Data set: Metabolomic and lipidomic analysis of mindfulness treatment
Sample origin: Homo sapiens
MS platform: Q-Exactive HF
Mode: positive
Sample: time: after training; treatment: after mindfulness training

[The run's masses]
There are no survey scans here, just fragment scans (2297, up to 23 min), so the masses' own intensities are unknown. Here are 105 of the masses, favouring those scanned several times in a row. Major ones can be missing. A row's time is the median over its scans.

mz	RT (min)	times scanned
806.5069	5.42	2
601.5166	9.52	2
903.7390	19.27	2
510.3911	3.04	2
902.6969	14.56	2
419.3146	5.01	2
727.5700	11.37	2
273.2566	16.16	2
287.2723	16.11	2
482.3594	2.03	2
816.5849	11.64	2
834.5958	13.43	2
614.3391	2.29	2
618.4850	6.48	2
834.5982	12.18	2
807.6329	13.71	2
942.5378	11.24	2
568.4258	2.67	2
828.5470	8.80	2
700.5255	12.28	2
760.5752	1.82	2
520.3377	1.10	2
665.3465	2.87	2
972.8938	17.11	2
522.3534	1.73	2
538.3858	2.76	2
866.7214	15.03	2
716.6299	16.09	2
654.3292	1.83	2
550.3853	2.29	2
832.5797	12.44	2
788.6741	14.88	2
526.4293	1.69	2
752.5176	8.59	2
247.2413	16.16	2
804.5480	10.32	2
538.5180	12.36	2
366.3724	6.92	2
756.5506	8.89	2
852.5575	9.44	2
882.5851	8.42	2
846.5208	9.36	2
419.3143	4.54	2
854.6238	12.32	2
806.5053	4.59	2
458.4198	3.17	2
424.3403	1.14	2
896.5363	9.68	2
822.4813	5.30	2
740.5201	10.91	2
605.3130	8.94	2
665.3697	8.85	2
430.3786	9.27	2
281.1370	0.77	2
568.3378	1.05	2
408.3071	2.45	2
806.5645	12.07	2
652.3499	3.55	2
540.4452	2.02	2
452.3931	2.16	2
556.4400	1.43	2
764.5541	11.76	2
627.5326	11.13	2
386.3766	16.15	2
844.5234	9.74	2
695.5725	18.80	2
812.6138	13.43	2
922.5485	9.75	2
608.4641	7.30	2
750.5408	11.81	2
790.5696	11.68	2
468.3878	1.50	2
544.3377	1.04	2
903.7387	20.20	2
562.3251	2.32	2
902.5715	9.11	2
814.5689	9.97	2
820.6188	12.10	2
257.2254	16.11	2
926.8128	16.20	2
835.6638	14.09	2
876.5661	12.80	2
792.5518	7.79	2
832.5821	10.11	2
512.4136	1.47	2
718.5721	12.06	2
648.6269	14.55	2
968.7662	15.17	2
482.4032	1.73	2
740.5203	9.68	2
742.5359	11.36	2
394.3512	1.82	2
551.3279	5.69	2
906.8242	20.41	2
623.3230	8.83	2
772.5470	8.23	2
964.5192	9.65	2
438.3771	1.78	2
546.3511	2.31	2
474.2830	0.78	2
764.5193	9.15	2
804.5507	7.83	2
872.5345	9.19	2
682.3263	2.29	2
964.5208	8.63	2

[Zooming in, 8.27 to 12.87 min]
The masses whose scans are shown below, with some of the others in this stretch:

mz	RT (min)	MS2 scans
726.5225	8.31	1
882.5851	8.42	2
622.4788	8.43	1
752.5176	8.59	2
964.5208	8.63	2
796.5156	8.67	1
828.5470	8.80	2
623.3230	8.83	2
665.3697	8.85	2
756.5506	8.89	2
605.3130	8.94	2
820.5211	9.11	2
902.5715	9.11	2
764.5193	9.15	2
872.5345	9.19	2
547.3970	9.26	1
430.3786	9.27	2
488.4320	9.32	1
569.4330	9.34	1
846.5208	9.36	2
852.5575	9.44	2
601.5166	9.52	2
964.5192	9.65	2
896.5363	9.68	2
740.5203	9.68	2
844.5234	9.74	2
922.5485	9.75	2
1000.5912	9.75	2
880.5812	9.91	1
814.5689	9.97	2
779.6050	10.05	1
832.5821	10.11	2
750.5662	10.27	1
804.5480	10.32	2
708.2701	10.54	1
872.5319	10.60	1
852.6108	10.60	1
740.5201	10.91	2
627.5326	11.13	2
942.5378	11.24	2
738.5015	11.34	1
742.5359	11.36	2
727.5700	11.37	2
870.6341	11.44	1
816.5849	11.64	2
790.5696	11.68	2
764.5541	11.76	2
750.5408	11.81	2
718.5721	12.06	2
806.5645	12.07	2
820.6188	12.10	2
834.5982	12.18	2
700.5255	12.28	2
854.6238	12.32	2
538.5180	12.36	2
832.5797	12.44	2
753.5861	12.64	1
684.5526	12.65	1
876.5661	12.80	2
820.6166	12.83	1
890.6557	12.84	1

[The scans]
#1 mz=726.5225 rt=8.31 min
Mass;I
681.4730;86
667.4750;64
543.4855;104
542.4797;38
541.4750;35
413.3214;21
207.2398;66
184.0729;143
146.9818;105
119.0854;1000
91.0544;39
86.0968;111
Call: Small ions: 119.0854 C9H11+, 86.0968 C5H12N+.

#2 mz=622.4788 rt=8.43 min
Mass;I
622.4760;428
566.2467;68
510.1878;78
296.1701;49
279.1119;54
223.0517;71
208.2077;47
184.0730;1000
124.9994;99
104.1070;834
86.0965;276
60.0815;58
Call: Ion formula C33H69NO7P+; adduct and structure open. Class: Glycerophospholipids.
Annotated peaks:
  622.4760: C33H69NO7P+ precursor
  223.0517: C11H12O3P+
  184.0730: C5H15NO4P+
  124.9994: C2H6O4P+
  104.1070: C5H14NO+
  86.0965: C5H12N+
  60.0815: C3H10N+

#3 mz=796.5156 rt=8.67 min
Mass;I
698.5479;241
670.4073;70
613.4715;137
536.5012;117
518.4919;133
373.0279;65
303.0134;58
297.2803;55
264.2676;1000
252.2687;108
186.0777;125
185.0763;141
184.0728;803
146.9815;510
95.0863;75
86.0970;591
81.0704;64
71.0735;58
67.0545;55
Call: Small ions: 95.0863 C7H11+, 86.0970 C5H12N+, 81.0704 C6H9+, 67.0545 C5H7+.

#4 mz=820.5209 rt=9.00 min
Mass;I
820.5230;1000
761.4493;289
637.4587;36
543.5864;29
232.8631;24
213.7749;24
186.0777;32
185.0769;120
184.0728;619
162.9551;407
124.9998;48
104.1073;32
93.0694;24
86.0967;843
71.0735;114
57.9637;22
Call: Neutral losses: C3H9N to 761.4493. Small ions: 86.0967 C5H12N+.

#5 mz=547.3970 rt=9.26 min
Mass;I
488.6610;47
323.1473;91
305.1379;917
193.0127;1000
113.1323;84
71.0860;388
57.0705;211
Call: C33H55O6+; most likely C33H54O6 as [M+H]+. No structure assigned.
Annotated peaks:
  305.1379: C17H21O5+
  193.0127: C9H5O5+
  113.1323: C8H17+
  71.0860: C5H11+
  57.0705: C4H9+

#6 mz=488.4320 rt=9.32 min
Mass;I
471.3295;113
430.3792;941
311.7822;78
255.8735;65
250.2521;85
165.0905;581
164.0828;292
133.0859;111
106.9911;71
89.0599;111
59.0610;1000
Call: Small ions: 133.0859 C6H13O3+, 89.0599 C4H9O2+, 59.0610 C2H7N2+.

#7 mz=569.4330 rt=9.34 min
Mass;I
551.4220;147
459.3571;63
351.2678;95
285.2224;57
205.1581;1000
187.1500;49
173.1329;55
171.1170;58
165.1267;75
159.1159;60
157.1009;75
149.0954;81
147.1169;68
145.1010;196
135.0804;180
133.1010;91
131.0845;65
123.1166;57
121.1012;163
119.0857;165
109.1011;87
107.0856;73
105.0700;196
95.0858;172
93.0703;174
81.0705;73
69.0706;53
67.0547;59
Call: Candidate ion formulas, none certain: C40H57O2+, score 0.88. Assuming C40H57O2+: fragments: 351.2678 C25H35O+, 285.2224 C20H29O+, 205.1581 C14H21O+, 173.1329 C13H17+, 171.1170 C13H15+, 165.1267 C11H17O+, 157.1009 C12H13+, 149.0954 C10H13O+, 147.1169 C11H15+, 145.1010 C11H13+, 135.0804 C9H11O+, 133.1010 C10H13+, 123.1166 C9H15+, 121.1012 C9H13+, 119.0857 C9H11+, 109.1011 C8H13+, 107.0856 C8H11+, 105.0700 C8H9+, 95.0858 C7H11+, 93.0703 C7H9+, 81.0705 C6H9+, 69.0706 C5H9+, 67.0547 C5H7+.

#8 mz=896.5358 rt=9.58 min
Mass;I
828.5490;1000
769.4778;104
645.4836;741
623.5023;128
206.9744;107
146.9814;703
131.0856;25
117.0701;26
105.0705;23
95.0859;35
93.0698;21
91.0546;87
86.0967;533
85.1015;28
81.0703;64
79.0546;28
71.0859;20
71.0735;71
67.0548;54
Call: Small ions: 91.0546 C7H7+, 86.0967 C5H12N+, 81.0703 C6H9+, 67.0548 C5H7+. Often a marker: 86.0967 (leucine or isoleucine immonium); isomers are possible.

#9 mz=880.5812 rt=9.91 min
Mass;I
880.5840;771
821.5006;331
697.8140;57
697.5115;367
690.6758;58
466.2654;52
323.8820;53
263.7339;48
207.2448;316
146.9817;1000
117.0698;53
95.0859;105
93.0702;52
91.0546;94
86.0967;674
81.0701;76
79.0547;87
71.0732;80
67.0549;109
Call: Probably PC 42:8, C50H84NO8P, as [M+Na]+.
Annotated peaks:
  880.5840: C50H84NNaO8P+ precursor
  146.9817: C2H5NaO4P+
  117.0698: C9H9+
  95.0859: C7H11+
  93.0702: C7H9+
  91.0546: C7H7+
  86.0967: C5H12N+
  81.0701: C6H9+
  79.0547: C6H7+
  67.0549: C5H7+

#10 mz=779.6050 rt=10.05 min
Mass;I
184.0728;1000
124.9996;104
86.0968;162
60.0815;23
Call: Tentatively the lipid SM 40:5;O2 (C45H83N2O6P, [M+H]+).
Annotated peaks:
  184.0728: C5H15NO4P+
  124.9996: C2H6O4P+
  86.0968: C5H12N+

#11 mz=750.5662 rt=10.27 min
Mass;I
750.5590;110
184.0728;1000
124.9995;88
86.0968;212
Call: Ion formula C40H81NO9P+; adduct and structure open.
Annotated peaks:
  750.5590: C40H81NO9P+ precursor
  184.0728: C5H15NO4P+
  124.9995: C2H6O4P+
  86.0968: C5H12N+

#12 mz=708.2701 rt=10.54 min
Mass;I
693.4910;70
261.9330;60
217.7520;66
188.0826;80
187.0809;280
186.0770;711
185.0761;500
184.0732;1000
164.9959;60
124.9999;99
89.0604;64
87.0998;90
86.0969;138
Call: Small ions: 89.0604 C4H9O2+, 86.0969 C5H12N+.

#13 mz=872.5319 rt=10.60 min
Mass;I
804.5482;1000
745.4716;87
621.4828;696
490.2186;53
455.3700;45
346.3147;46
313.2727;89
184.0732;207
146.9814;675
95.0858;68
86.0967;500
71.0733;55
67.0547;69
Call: Small ions: 95.0858 C7H11+, 86.0967 C5H12N+, 67.0547 C5H7+.

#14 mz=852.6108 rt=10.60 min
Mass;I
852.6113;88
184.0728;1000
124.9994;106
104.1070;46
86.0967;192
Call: Probably PC 40:5;O, C48H86NO9P, as [M+H]+.
Annotated peaks:
  852.6113: C48H87NO9P+ precursor
  184.0728: C5H15NO4P+
  124.9994: C2H6O4P+
  104.1070: C5H14NO+
  86.0967: C5H12N+

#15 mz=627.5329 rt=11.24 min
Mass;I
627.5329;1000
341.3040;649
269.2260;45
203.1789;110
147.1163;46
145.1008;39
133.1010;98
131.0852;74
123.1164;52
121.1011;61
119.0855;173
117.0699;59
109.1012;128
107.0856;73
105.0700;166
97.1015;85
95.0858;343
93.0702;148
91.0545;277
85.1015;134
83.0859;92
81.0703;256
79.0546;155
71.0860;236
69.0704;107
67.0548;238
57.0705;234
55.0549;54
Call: Ion formula probably C41H71O4+.
Annotated peaks:
  627.5329: C41H71O4+ precursor
  341.3040: C21H41O3+
  269.2260: C20H29+
  203.1789: C15H23+
  147.1163: C11H15+
  145.1008: C11H13+
  133.1010: C10H13+
  131.0852: C10H11+
  123.1164: C9H15+
  121.1011: C9H13+
  119.0855: C9H11+
  117.0699: C9H9+
  109.1012: C8H13+
  107.0856: C8H11+
  105.0700: C8H9+
  97.1015: C7H13+
  95.0858: C7H11+
  93.0702: C7H9+
  91.0545: C7H7+
  85.1015: C6H13+
  83.0859: C6H11+
  81.0703: C6H9+
  79.0546: C6H7+
  71.0860: C5H11+
  69.0704: C5H9+
  67.0548: C5H7+
  57.0705: C4H9+
  55.0549: C4H7+

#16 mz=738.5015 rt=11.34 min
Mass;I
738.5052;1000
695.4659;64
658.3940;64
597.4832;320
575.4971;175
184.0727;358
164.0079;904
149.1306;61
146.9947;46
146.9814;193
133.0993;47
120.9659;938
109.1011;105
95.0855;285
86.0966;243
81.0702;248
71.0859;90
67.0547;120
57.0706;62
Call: Ion formula C39H74NNaO8P+; adduct and structure open.
Annotated peaks:
  738.5052: C39H74NNaO8P+ precursor
  164.0079: C2H8NNaO4P+
  146.9814: C2H5NaO4P+
  109.1011: C8H13+
  95.0855: C7H11+
  86.0966: C5H12N+
  81.0702: C6H9+
  71.0859: C5H11+
  67.0547: C5H7+
  57.0706: C4H9+

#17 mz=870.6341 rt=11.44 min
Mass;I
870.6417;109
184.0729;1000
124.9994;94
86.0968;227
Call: Probably PC 44:7, C52H90NO8P, as [M+H-H2O]+.
Annotated peaks:
  870.6417: C52H89NO7P+ precursor
  184.0729: C5H15NO4P+
  124.9994: C2H6O4P+
  86.0968: C5H12N+

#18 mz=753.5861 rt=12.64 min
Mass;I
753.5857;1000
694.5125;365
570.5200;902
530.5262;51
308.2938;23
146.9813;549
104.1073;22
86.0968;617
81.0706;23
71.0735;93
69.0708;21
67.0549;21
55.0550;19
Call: Ion formula C41H83N2NaO6P+; adduct and structure open.
Annotated peaks:
  753.5857: C41H83N2NaO6P+ precursor
  694.5125: C38H74NNaO6P+ (C3H9N lost)
  530.5262: C34H69NNaO+
  146.9813: C2H5NaO4P+
  86.0968: C5H12N+

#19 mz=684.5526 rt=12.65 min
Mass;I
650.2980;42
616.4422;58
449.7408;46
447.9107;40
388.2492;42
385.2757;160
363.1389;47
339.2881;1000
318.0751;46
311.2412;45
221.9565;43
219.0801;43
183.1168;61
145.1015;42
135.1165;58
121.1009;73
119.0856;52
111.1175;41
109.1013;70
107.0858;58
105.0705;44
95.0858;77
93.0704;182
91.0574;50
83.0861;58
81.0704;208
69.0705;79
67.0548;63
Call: Ion formula C43H74NO5+; adduct and structure open.

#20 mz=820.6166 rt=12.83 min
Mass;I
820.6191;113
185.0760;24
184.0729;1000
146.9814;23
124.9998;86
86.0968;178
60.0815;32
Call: Probably PC O-40:6, C48H86NO7P, as [M+H]+.
Annotated peaks:
  820.6191: C48H87NO7P+ precursor
  184.0729: C5H15NO4P+
  124.9998: C2H6O4P+
  86.0968: C5H12N+

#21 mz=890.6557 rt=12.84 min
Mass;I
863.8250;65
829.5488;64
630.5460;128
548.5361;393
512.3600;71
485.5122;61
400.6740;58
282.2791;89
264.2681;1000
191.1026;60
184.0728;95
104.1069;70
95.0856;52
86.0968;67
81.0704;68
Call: Small ions: 104.1069 C5H14NO+, 95.0856 C7H11+, 86.0968 C5H12N+, 81.0704 C6H9+.

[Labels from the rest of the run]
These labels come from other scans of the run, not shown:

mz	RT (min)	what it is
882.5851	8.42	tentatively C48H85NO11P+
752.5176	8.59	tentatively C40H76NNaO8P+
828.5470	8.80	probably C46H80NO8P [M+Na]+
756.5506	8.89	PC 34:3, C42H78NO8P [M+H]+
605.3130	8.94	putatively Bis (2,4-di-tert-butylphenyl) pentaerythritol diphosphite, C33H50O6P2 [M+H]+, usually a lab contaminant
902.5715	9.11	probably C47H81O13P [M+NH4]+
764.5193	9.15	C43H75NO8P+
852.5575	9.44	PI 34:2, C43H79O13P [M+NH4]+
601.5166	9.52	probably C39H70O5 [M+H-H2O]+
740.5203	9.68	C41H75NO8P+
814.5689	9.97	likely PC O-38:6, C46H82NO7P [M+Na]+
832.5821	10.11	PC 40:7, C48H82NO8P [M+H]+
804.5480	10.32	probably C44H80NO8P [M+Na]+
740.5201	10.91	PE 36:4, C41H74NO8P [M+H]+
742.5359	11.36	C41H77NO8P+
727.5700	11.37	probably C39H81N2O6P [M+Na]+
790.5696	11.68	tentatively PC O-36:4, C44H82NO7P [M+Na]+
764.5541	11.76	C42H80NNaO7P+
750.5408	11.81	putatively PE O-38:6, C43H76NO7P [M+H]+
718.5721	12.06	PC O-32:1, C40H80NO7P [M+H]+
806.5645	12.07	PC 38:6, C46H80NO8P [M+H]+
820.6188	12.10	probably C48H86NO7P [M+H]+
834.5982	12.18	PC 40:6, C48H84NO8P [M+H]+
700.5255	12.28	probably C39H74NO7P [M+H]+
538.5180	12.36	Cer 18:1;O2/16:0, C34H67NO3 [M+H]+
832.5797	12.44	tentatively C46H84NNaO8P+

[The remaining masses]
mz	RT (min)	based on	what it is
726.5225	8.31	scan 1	no label
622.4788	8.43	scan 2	C33H69NO7P+
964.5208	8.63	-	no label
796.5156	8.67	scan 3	no label
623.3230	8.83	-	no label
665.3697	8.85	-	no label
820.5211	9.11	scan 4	no label
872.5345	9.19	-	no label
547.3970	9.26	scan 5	probably C33H54O6 [M+H]+
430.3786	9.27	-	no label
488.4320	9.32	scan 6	no label
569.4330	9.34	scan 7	no label
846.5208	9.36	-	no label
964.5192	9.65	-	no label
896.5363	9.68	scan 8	no label
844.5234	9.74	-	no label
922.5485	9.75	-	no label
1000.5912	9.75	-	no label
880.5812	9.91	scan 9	likely PC 42:8, C50H84NO8P [M+Na]+
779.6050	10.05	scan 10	tentatively SM 40:5;O2, C45H83N2O6P [M+H]+
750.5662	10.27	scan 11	C40H81NO9P+
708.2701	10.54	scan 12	no label
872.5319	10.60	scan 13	no label
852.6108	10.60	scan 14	likely PC 40:5;O, C48H86NO9P [M+H]+
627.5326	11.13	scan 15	tentatively C41H71O4+
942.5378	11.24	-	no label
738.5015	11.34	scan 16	C39H74NNaO8P+
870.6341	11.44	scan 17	likely PC 44:7, C52H90NO8P [M+H-H2O]+
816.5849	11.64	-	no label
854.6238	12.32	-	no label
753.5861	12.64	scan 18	C41H83N2NaO6P+
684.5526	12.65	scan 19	probably C43H74NO5+
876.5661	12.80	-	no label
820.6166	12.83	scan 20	likely PC O-40:6, C48H86NO7P [M+H]+
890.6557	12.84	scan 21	no label